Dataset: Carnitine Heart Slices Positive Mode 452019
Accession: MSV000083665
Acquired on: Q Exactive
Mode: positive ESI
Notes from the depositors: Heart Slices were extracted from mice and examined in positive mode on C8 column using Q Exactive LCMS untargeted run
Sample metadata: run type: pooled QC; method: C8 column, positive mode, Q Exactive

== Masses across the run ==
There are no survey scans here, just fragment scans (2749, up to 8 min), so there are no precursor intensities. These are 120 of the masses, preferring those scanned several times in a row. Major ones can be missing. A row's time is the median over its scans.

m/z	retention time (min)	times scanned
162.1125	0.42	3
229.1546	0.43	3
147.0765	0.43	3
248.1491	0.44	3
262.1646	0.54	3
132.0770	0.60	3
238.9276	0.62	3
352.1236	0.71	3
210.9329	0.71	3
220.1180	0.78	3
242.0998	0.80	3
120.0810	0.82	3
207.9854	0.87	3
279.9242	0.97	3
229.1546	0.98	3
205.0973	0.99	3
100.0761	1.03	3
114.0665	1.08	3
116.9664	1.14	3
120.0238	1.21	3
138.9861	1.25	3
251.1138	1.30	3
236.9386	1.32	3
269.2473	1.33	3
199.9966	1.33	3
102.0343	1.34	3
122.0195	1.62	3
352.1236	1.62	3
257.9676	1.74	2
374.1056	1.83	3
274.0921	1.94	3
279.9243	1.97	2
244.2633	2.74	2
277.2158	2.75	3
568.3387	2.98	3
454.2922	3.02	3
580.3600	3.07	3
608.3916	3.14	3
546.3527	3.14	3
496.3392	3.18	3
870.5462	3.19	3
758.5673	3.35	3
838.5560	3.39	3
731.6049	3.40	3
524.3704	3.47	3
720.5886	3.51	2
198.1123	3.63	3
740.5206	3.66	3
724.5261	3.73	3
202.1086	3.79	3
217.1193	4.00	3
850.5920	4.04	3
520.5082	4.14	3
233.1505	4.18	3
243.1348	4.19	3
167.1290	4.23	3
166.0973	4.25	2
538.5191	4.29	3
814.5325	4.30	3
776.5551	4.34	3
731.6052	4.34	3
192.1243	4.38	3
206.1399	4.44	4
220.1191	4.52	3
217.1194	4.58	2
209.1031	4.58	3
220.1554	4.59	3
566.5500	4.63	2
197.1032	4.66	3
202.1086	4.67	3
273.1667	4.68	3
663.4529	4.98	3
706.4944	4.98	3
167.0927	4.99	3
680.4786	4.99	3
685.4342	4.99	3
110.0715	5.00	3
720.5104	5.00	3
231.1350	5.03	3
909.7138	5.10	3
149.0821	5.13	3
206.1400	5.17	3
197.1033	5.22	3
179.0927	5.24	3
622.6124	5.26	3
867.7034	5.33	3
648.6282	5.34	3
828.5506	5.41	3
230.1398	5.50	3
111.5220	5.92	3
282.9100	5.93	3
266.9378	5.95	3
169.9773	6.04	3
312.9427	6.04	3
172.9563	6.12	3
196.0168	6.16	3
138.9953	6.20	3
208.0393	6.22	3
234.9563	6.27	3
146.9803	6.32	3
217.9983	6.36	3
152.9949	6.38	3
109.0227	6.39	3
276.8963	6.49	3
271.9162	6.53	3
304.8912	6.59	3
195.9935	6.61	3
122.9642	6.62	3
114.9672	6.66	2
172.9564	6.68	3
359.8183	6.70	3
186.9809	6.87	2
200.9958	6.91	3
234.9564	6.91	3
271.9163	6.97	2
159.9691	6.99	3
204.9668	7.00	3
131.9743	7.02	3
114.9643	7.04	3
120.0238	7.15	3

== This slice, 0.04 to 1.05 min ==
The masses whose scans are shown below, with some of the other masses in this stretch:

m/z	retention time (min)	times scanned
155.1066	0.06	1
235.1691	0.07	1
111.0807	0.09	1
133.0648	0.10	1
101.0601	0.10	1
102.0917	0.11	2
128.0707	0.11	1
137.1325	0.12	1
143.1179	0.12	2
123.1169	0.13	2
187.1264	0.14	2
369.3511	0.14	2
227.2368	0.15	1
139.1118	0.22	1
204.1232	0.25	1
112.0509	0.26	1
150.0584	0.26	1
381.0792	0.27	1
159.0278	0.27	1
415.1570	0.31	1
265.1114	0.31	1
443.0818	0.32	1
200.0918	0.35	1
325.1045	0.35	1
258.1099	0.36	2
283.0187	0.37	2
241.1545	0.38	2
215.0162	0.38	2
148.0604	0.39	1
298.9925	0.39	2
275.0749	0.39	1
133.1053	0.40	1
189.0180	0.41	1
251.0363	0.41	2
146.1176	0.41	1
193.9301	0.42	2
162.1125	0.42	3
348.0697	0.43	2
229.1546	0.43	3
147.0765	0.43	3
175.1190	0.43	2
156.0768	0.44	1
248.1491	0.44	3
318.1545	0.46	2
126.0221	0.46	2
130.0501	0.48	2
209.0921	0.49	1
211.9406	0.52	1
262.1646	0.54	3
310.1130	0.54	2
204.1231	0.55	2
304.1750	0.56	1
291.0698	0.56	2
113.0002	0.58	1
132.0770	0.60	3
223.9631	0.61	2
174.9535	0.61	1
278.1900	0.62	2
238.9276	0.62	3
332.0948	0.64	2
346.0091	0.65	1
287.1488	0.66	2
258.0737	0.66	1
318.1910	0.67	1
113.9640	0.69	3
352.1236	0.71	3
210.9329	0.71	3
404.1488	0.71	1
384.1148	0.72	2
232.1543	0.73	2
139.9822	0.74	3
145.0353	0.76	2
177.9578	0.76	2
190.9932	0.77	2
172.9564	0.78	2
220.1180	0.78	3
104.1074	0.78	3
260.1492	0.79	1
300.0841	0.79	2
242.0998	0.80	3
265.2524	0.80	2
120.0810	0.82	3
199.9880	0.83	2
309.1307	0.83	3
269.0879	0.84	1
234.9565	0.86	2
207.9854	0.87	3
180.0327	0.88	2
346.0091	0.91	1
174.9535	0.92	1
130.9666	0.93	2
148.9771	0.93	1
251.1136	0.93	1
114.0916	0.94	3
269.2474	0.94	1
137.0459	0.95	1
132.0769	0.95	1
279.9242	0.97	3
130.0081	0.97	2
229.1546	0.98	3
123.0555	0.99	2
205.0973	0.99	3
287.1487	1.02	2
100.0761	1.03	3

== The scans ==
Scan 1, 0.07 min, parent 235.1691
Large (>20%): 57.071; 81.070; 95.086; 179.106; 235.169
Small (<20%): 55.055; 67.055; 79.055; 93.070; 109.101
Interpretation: Ion C15H23O2+, likely [M+H]+ of C15H22O2; structure open.
Fragment ions: 55.055 C4H7+; 57.071 C4H9+; 67.055 C5H7+; 79.055 C6H7+; 81.070 C6H9+; 93.070 C7H9+; 95.086 C7H11+; 109.101 C8H13+; 179.106 C11H15O2+; 235.169 C15H23O2+ (precursor)
Candidates for C15H22O2 [M+H]+, with the chance of each: 3,5-Ditert-butyl-4-hydroxybenzaldehyde, CC(C)(C)c1cc(C=O)cc(C(C)(C)C)c1O (0.11); 3,5-Di-tert-butylsalicylaldehyde, CC(C)(C)c1cc(C=O)c(O)c(C(C)(C)C)c1 (0.11); 3,5-Di-tert-butylbenzoic acid, CC(C)(C)c1cc(C(=O)O)cc(C(C)(C)C)c1 (0.04); something else (0.74)

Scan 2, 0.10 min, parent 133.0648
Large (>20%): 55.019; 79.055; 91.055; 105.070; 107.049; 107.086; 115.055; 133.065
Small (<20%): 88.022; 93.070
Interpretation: Ion C9H9O+, likely [M+H]+ of C9H8O; structure open.
Fragment ions: 55.019 C3H3O+; 79.055 C6H7+; 91.055 C7H7+; 105.070 C8H9+; 107.049 C7H7O+; 115.055 C9H7+; 133.065 C9H9O+ (precursor)
Candidates for C9H8O [M+H]+, with the chance of each: cinnamaldehyde, O=CC=Cc1ccccc1 (0.11); 4H-1-Benzopyran, C1=COc2ccccc2C1 (0.06); something else (0.83)

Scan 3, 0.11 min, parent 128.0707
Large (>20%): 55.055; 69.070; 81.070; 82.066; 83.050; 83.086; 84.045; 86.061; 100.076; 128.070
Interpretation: Best ion formula, uncertain: C6H10NO2+.
Fragment ions: 55.055 C4H7+; 69.070 C5H9+; 82.066 C5H8N+; 83.050 C5H7O+; 84.045 C4H6NO+; 86.061 C4H8NO+; 100.076 C5H10NO+; 128.070 C6H10NO2+ (precursor)

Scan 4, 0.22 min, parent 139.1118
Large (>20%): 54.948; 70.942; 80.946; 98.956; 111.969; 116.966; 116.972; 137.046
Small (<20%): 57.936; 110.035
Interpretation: Likely inorganic or metal-containing ion.

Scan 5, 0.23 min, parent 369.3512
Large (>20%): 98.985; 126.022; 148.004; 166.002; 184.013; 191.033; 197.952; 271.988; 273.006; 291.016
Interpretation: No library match. Formula: undetermined.

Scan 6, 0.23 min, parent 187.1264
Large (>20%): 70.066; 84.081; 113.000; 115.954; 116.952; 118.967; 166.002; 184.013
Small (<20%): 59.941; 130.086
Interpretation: Best ion formula, uncertain: C9H19N2S+. A better scan would help confirm this. Much of the strong signal is not assigned to this ion.

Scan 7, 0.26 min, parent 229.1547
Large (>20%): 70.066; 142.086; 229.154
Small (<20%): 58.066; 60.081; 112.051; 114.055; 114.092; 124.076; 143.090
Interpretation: Tentatively Tmap, CC(C(=O)N1CCCC1C(=O)[O-])[N+](C)(C)C (C11H21N2O3, [M]+).
Fragment ions: 58.066 C3H8N+; 60.081 C3H10N+; 70.066 C4H8N+; 114.055 C5H8NO2+; 114.092 C6H12NO+; 124.076 C7H10NO+; 142.086 C7H12NO2+; 229.154 C11H21N2O3+ (precursor)
Candidates for C11H20N2O3 [M]+, with the chance of each: Tmap, CC(C(=O)N1CCCC1C(=O)[O-])[N+](C)(C)C (0.70); something else (0.30)

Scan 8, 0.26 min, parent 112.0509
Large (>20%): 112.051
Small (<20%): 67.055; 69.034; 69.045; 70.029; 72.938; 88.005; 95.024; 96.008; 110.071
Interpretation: Best ion formula, uncertain: C4H6N3O+.
Fragment ions: 69.045 C3H5N2+; 70.029 C3H4NO+; 95.024 C4H3N2O+; 112.051 C4H6N3O+ (precursor)
Candidates for C4H5N3O [M+H]+, with the chance of each: Cytosine, N=c1ccnc(O)[nH]1 (0.14); Isocytosine, Nc1nc(=O)cc[nH]1 (0.10); something else (0.76)

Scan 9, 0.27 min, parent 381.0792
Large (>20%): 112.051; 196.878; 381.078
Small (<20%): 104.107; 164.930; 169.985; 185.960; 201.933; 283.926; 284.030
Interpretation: Likely inorganic or metal-containing ion.

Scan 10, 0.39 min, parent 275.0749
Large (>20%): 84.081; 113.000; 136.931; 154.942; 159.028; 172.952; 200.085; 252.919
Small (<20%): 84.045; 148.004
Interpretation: Ion C10H12N4NaO4+, likely [M+Na]+ of C10H12N4O4; structure open.
Fragment ions: 84.045 C4H6NO+; 84.081 C5H10N+; 159.028 C5H4N4NaO+
Candidates for C10H12N4O4 [M+Na]+, with the chance of each: Deoxyinosine, O=c1[nH]cnc2c1ncn2C1CC(O)C(CO)O1 (0.24); something else (0.76)

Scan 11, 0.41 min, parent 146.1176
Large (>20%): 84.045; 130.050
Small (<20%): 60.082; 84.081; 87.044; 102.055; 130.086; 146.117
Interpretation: Ion formula C7H16NO2+; adduct and structure open.
Fragment ions: 60.082 C3H10N+; 84.045 C4H6NO+; 84.081 C5H10N+; 87.044 C4H7O2+; 102.055 C4H8NO2+; 146.117 C7H16NO2+ (precursor)

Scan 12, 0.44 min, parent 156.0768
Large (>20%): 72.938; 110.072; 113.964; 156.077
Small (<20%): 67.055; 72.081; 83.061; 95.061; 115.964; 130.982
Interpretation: C6H9N3O2, seen as [M+H]+; assigned to histidine, NC(Cc1c[nH]cn1)C(=O)O.
Fragment ions: 67.055 C5H7+; 72.081 C4H10N+; 83.061 C4H7N2+ (piece *Cc1c[nH]cn1); 95.061 C5H7N2+; 110.072 C5H8N3+ histidine immonium; 156.077 C6H10N3O2+ (precursor)
Candidates for C6H9N3O2 [M+H]+, with the chance of each: histidine, NC(Cc1c[nH]cn1)C(=O)O (0.90); something else (0.10)

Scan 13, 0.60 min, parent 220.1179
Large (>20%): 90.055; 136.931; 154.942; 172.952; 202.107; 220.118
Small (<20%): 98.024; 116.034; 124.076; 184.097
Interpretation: [M+H]+ of C9H17NO5, probably pantothenic acid, CC(C)(CO)C(O)C(=O)NCCC(=O)O. Likely class: Organooxygen compounds.
Fragment ions: 90.055 C3H8NO2+; 98.024 C4H4NO2+; 116.034 C4H6NO3+ (piece *C(=O)NCCC(=O)O); 124.076 C7H10NO+; 184.097 C9H14NO3+; 202.107 C9H16NO4+; 220.118 C9H18NO5+ (precursor)
Candidates for C9H17NO5 [M+H]+, with the chance of each: pantothenic acid, CC(C)(CO)C(O)C(=O)NCCC(=O)O (0.86); something else (0.14)

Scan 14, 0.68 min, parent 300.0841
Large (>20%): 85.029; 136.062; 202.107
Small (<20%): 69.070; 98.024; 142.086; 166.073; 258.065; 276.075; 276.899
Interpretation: Ion C9H19NO8P+, likely [M+H]+ of C9H18NO8P; structure open.
Fragment ions: 69.070 C5H9+; 85.029 C4H5O2+; 98.024 C4H4NO2+; 142.086 C7H12NO2+; 202.107 C9H16NO4+
Candidates for C9H18NO8P [M+H]+, with the chance of each: Phosphopantothenic acid, CC(C)(COP(=O)(O)O)C(O)C(=O)NCCC(=O)O (0.46); something else (0.54)

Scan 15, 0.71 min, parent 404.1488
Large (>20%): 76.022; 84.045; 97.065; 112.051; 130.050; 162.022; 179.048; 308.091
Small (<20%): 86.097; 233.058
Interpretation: Ion C16H26N3O7S+, likely [M+H]+ of C16H25N3O7S; structure open.
Fragment ions: 76.022 C2H6NS+; 84.045 C4H6NO+; 86.097 C5H12N+; 97.065 C6H9O+; 112.051 C4H6N3O+; 130.050 C5H8NO3+; 308.091 C10H18N3O6S+

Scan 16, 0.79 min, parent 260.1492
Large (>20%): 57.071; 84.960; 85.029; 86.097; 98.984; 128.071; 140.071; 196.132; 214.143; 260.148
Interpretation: Lipid: CAR 5:1;O (C12H21NO5, [M+H]+).
Fragment ions: 57.071 C4H9+; 85.029 C4H5O2+; 86.097 C5H12N+; 128.071 C6H10NO2+; 140.071 C7H10NO2+; 260.148 C12H22NO5+ (precursor)

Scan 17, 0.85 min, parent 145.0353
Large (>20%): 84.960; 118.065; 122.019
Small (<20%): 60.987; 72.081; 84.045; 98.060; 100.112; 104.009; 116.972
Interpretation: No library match. Formula: undetermined.

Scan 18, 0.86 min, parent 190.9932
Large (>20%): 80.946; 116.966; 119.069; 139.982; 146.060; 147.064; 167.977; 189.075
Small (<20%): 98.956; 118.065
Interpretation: Likely inorganic or metal-containing ion.

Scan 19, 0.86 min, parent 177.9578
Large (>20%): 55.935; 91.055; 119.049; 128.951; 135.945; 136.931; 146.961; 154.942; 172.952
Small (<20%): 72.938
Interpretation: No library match. Formula: undetermined.

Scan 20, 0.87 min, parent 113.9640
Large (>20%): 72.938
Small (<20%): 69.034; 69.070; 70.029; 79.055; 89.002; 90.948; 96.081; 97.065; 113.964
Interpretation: Probably not a sample metabolite as such: iron adduct ion, FeC2H4NO+. A better scan would help confirm this.

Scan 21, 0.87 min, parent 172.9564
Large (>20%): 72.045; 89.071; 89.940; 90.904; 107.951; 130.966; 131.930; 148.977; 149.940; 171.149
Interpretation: Likely inorganic or metal-containing ion.

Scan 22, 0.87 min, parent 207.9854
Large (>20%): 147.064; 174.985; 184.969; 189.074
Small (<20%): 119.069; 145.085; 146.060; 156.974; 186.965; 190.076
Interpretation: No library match. Formula: undetermined.

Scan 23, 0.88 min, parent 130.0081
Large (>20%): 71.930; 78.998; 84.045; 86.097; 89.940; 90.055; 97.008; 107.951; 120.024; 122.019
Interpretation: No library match. Formula: undetermined.

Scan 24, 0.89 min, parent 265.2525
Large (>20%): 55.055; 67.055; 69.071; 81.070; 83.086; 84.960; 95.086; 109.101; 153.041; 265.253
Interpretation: Ion formula C18H33O+; adduct and structure open.
Fragment ions: 55.055 C4H7+; 67.055 C5H7+; 69.071 C5H9+; 81.070 C6H9+; 83.086 C6H11+; 95.086 C7H11+; 109.101 C8H13+; 265.253 C18H33O+ (precursor)

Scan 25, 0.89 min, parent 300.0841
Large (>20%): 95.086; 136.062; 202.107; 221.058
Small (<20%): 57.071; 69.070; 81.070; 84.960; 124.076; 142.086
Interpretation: [M+H]+ of C9H18NO8P; a weak lead is Phosphopantothenic acid, CC(C)(COP(=O)(O)O)C(O)C(=O)NCCC(=O)O or something close to it.
Fragment ions: 57.071 C4H9+; 69.070 C5H9+; 81.070 C6H9+; 95.086 C7H11+; 124.076 C7H10NO+; 136.062 C4H10NO4+; 142.086 C7H12NO2+; 202.107 C9H16NO4+; 221.058 C8H14O5P+
Candidates for C9H18NO8P [M+H]+, with the chance of each: Phosphopantothenic acid, CC(C)(COP(=O)(O)O)C(O)C(=O)NCCC(=O)O (0.41); something else (0.59)

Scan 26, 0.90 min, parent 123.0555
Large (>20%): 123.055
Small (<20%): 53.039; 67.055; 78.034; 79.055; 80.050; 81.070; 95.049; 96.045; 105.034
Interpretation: [M+H]+ of C6H6N2O; a weak lead is Nicotinamide, NC(=O)c1cccnc1 or something close to it.
Fragment ions: 53.039 C4H5+; 67.055 C5H7+; 78.034 C5H4N+; 80.050 C5H6N+; 96.045 C5H6NO+; 123.055 C6H7N2O+ (precursor)
Candidates for C6H6N2O [M+H]+, with the chance of each: Nicotinamide, NC(=O)c1cccnc1 (0.42); something else (0.58)

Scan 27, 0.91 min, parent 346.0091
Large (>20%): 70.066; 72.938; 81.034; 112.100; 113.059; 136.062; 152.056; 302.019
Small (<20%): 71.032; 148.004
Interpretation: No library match. Formula: undetermined. By mass alone: 81.034 C5H5O+, 70.066 C4H8N+.

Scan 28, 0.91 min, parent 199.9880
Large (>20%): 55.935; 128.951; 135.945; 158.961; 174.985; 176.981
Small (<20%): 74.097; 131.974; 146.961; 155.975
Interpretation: Likely inorganic or metal-containing ion.

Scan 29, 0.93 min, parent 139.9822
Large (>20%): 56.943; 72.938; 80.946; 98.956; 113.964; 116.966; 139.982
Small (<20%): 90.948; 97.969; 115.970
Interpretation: Likely inorganic or metal-containing ion.

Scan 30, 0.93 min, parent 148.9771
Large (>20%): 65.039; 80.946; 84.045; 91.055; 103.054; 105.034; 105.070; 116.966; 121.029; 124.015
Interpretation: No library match. Formula: undetermined.

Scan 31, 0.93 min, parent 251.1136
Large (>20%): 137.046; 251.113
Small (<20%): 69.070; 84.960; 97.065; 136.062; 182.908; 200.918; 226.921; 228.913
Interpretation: Best ion formula, uncertain: C11H15N4O3+. A better scan would help confirm this.
Fragment ions: 69.070 C5H9+; 97.065 C6H9O+; 137.046 C5H5N4O+; 251.113 C11H15N4O3+ (precursor)

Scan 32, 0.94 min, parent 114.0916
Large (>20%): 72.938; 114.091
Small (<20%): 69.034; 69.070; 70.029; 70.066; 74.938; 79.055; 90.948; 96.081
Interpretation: Best ion formula, uncertain: C6H12NO+.

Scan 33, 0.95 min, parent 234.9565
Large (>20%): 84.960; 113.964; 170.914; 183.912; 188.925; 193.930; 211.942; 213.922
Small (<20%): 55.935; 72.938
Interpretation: Likely inorganic or metal-containing ion.

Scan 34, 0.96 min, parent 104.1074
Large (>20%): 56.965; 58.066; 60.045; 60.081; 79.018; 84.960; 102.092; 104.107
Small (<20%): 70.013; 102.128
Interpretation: Best ion formula, uncertain: C5H14NO+.

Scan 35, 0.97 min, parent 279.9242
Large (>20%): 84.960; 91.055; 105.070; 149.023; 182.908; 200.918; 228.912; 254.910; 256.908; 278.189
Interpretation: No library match. Formula: undetermined.

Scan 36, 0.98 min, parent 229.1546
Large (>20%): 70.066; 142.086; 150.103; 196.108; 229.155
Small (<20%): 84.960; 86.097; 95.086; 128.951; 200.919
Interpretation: Ion formula C11H21N2O3+; adduct and structure open. A better scan would help confirm this.

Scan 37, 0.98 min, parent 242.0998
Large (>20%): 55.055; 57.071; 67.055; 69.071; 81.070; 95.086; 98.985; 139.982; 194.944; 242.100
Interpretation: This mass peaks at the same time as that of scan 13, and the two masses fit one molecule, C9H17NO5, as [M+H]+ there and [M+Na]+ here. [M+Na]+ of C9H17NO5, probably pantothenic acid, CC(C)(CO)C(O)C(=O)NCCC(=O)O. Another ion of the same compound would help confirm this.
Fragment ions: 55.055 C4H7+; 57.071 C4H9+; 67.055 C5H7+; 69.071 C5H9+; 81.070 C6H9+; 95.086 C7H11+; 242.100 C9H17NNaO5+ (precursor)

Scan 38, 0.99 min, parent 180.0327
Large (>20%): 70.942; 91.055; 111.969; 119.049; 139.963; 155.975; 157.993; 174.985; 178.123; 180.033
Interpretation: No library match. Formula: undetermined. By mass alone: 91.055 C7H7+.

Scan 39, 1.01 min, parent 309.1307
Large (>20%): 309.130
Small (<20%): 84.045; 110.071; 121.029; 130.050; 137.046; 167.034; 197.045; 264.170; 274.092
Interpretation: Best ion formula, uncertain: C14H22NaO6+. Another ion of the same compound would help confirm this.

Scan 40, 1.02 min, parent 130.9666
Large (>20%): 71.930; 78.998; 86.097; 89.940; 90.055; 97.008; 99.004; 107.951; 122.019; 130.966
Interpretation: Probably not a sample metabolite as such: iron adduct ion, FeC2H5NO2+. A better scan would help confirm this.

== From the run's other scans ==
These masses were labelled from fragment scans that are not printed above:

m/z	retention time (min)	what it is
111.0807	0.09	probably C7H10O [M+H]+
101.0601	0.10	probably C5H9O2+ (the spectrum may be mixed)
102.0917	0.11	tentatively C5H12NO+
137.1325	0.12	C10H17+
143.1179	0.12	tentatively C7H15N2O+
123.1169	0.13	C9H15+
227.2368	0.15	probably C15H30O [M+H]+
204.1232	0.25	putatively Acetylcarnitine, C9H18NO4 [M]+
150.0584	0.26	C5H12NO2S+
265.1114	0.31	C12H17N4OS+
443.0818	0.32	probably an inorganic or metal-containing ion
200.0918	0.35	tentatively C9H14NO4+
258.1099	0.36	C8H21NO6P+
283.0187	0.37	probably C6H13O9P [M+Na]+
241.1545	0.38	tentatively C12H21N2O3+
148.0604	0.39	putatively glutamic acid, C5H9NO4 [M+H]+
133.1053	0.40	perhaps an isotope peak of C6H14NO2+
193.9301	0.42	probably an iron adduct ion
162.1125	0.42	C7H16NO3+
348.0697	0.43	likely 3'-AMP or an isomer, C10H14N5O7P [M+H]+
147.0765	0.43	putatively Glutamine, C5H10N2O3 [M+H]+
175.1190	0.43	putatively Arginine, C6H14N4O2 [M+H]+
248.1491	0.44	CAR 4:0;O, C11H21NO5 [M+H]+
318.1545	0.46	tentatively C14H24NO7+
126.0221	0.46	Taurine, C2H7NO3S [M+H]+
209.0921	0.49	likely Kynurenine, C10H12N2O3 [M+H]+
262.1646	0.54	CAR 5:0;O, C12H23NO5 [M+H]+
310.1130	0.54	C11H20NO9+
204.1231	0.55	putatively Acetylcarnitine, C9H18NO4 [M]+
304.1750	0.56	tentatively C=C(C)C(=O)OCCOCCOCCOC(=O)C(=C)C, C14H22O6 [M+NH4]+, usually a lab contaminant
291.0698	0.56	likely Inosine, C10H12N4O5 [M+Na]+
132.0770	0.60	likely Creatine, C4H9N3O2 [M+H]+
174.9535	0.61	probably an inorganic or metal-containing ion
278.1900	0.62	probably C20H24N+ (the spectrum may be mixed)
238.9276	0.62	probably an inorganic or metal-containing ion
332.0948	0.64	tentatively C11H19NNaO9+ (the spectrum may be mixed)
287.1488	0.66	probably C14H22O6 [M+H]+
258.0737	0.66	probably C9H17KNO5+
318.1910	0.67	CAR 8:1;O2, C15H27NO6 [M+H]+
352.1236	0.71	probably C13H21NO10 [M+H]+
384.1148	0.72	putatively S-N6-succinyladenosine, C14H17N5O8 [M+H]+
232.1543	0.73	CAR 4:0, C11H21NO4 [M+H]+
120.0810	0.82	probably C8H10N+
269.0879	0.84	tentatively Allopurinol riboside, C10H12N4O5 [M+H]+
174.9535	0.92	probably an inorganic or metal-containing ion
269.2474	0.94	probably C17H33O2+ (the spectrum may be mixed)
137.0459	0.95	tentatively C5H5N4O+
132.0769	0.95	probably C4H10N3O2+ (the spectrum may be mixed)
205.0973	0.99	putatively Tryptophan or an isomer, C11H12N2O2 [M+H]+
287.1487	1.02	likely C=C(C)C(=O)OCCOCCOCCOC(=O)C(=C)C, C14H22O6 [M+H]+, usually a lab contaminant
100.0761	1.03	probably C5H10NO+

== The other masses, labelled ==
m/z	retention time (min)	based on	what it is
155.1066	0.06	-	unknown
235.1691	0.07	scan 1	probably C15H22O2 [M+H]+
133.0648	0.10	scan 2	probably C9H8O [M+H]+
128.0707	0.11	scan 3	tentatively C6H10NO2+
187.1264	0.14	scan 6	tentatively C9H19N2S+ (the spectrum may be mixed)
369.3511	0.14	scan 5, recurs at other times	unknown (perhaps background, or a peak's tail)
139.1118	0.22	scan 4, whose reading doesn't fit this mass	unknown
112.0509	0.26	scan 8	tentatively C4H6N3O+
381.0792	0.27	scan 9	probably an inorganic or metal-containing ion
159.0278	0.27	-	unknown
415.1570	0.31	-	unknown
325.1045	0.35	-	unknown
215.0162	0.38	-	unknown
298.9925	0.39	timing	probably [M+K]+ of the molecule that gives 283.0187 (C6H13O9P)
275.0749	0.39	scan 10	probably C10H12N4O4 [M+Na]+
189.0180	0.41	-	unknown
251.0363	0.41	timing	probably [2M+H]+ of the molecule that gives 126.0221 (Taurine)
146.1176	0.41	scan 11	C7H16NO2+
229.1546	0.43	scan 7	tentatively Tmap, C11H21N2O3 [M]+
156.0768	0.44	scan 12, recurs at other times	histidine, C6H9N3O2 [M+H]+ (perhaps background, or a peak's tail)
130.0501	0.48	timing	probably [M+H-NH3]+ of the molecule that gives 147.0765 (putatively Glutamine)
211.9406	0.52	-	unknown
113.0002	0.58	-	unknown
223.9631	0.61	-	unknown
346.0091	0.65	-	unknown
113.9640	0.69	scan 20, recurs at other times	probably an iron adduct ion (perhaps background, or a peak's tail)
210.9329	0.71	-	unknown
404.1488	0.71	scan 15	probably C16H25N3O7S [M+H]+
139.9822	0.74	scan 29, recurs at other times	probably an inorganic or metal-containing ion (perhaps background, or a peak's tail)
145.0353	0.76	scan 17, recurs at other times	unknown (perhaps background, or a peak's tail)
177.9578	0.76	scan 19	unknown
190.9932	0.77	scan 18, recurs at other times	probably an inorganic or metal-containing ion (perhaps background, or a peak's tail)
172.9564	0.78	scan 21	probably an inorganic or metal-containing ion
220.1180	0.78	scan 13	likely pantothenic acid, C9H17NO5 [M+H]+
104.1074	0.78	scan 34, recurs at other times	tentatively C5H14NO+ (perhaps background, or a peak's tail)
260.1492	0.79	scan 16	CAR 5:1;O, C12H21NO5 [M+H]+
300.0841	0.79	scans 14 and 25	tentatively Phosphopantothenic acid or an isomer, C9H18NO8P [M+H]+
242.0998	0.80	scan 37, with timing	probably [M+Na]+ of the molecule that gives 220.1180 (likely pantothenic acid)
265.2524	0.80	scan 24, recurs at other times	C18H33O+ (perhaps background, or a peak's tail)
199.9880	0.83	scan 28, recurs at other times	probably an inorganic or metal-containing ion (perhaps background, or a peak's tail)
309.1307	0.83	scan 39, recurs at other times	tentatively C14H22NaO6+ (perhaps background, or a peak's tail)
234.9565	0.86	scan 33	probably an inorganic or metal-containing ion
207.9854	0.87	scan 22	unknown
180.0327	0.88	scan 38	unknown
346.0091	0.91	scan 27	unknown
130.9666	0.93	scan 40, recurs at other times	probably an iron adduct ion (perhaps background, or a peak's tail)
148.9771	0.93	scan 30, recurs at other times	unknown (perhaps background, or a peak's tail)
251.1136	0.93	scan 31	tentatively C11H15N4O3+
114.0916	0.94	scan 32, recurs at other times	tentatively C6H12NO+ (perhaps background, or a peak's tail)
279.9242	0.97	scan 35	unknown
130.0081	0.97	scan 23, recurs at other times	unknown (perhaps background, or a peak's tail)
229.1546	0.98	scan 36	probably C11H21N2O3+
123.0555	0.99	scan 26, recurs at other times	tentatively Nicotinamide or an isomer, C6H6N2O [M+H]+ (perhaps background, or a peak's tail)

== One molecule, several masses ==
- At 0.37 min, 2 masses probably come from one molecule, C6H13O9P: 283.0187 [M+Na]+ and 298.9925 [M+K]+.
- At 0.43 min, 2 masses probably come from one molecule, putatively Glutamine (C5H10N2O3): 147.0765 [M+H]+ and 130.0501 [M+H-NH3]+.
- At 0.46 min, 2 masses probably come from one molecule, Taurine (C2H7NO3S): 126.0221 [M+H]+ and 251.0363 [2M+H]+.
- At 0.78 min, 2 masses probably come from one molecule, likely pantothenic acid (C9H17NO5): 220.1180 [M+H]+ and 242.0998 [M+Na]+.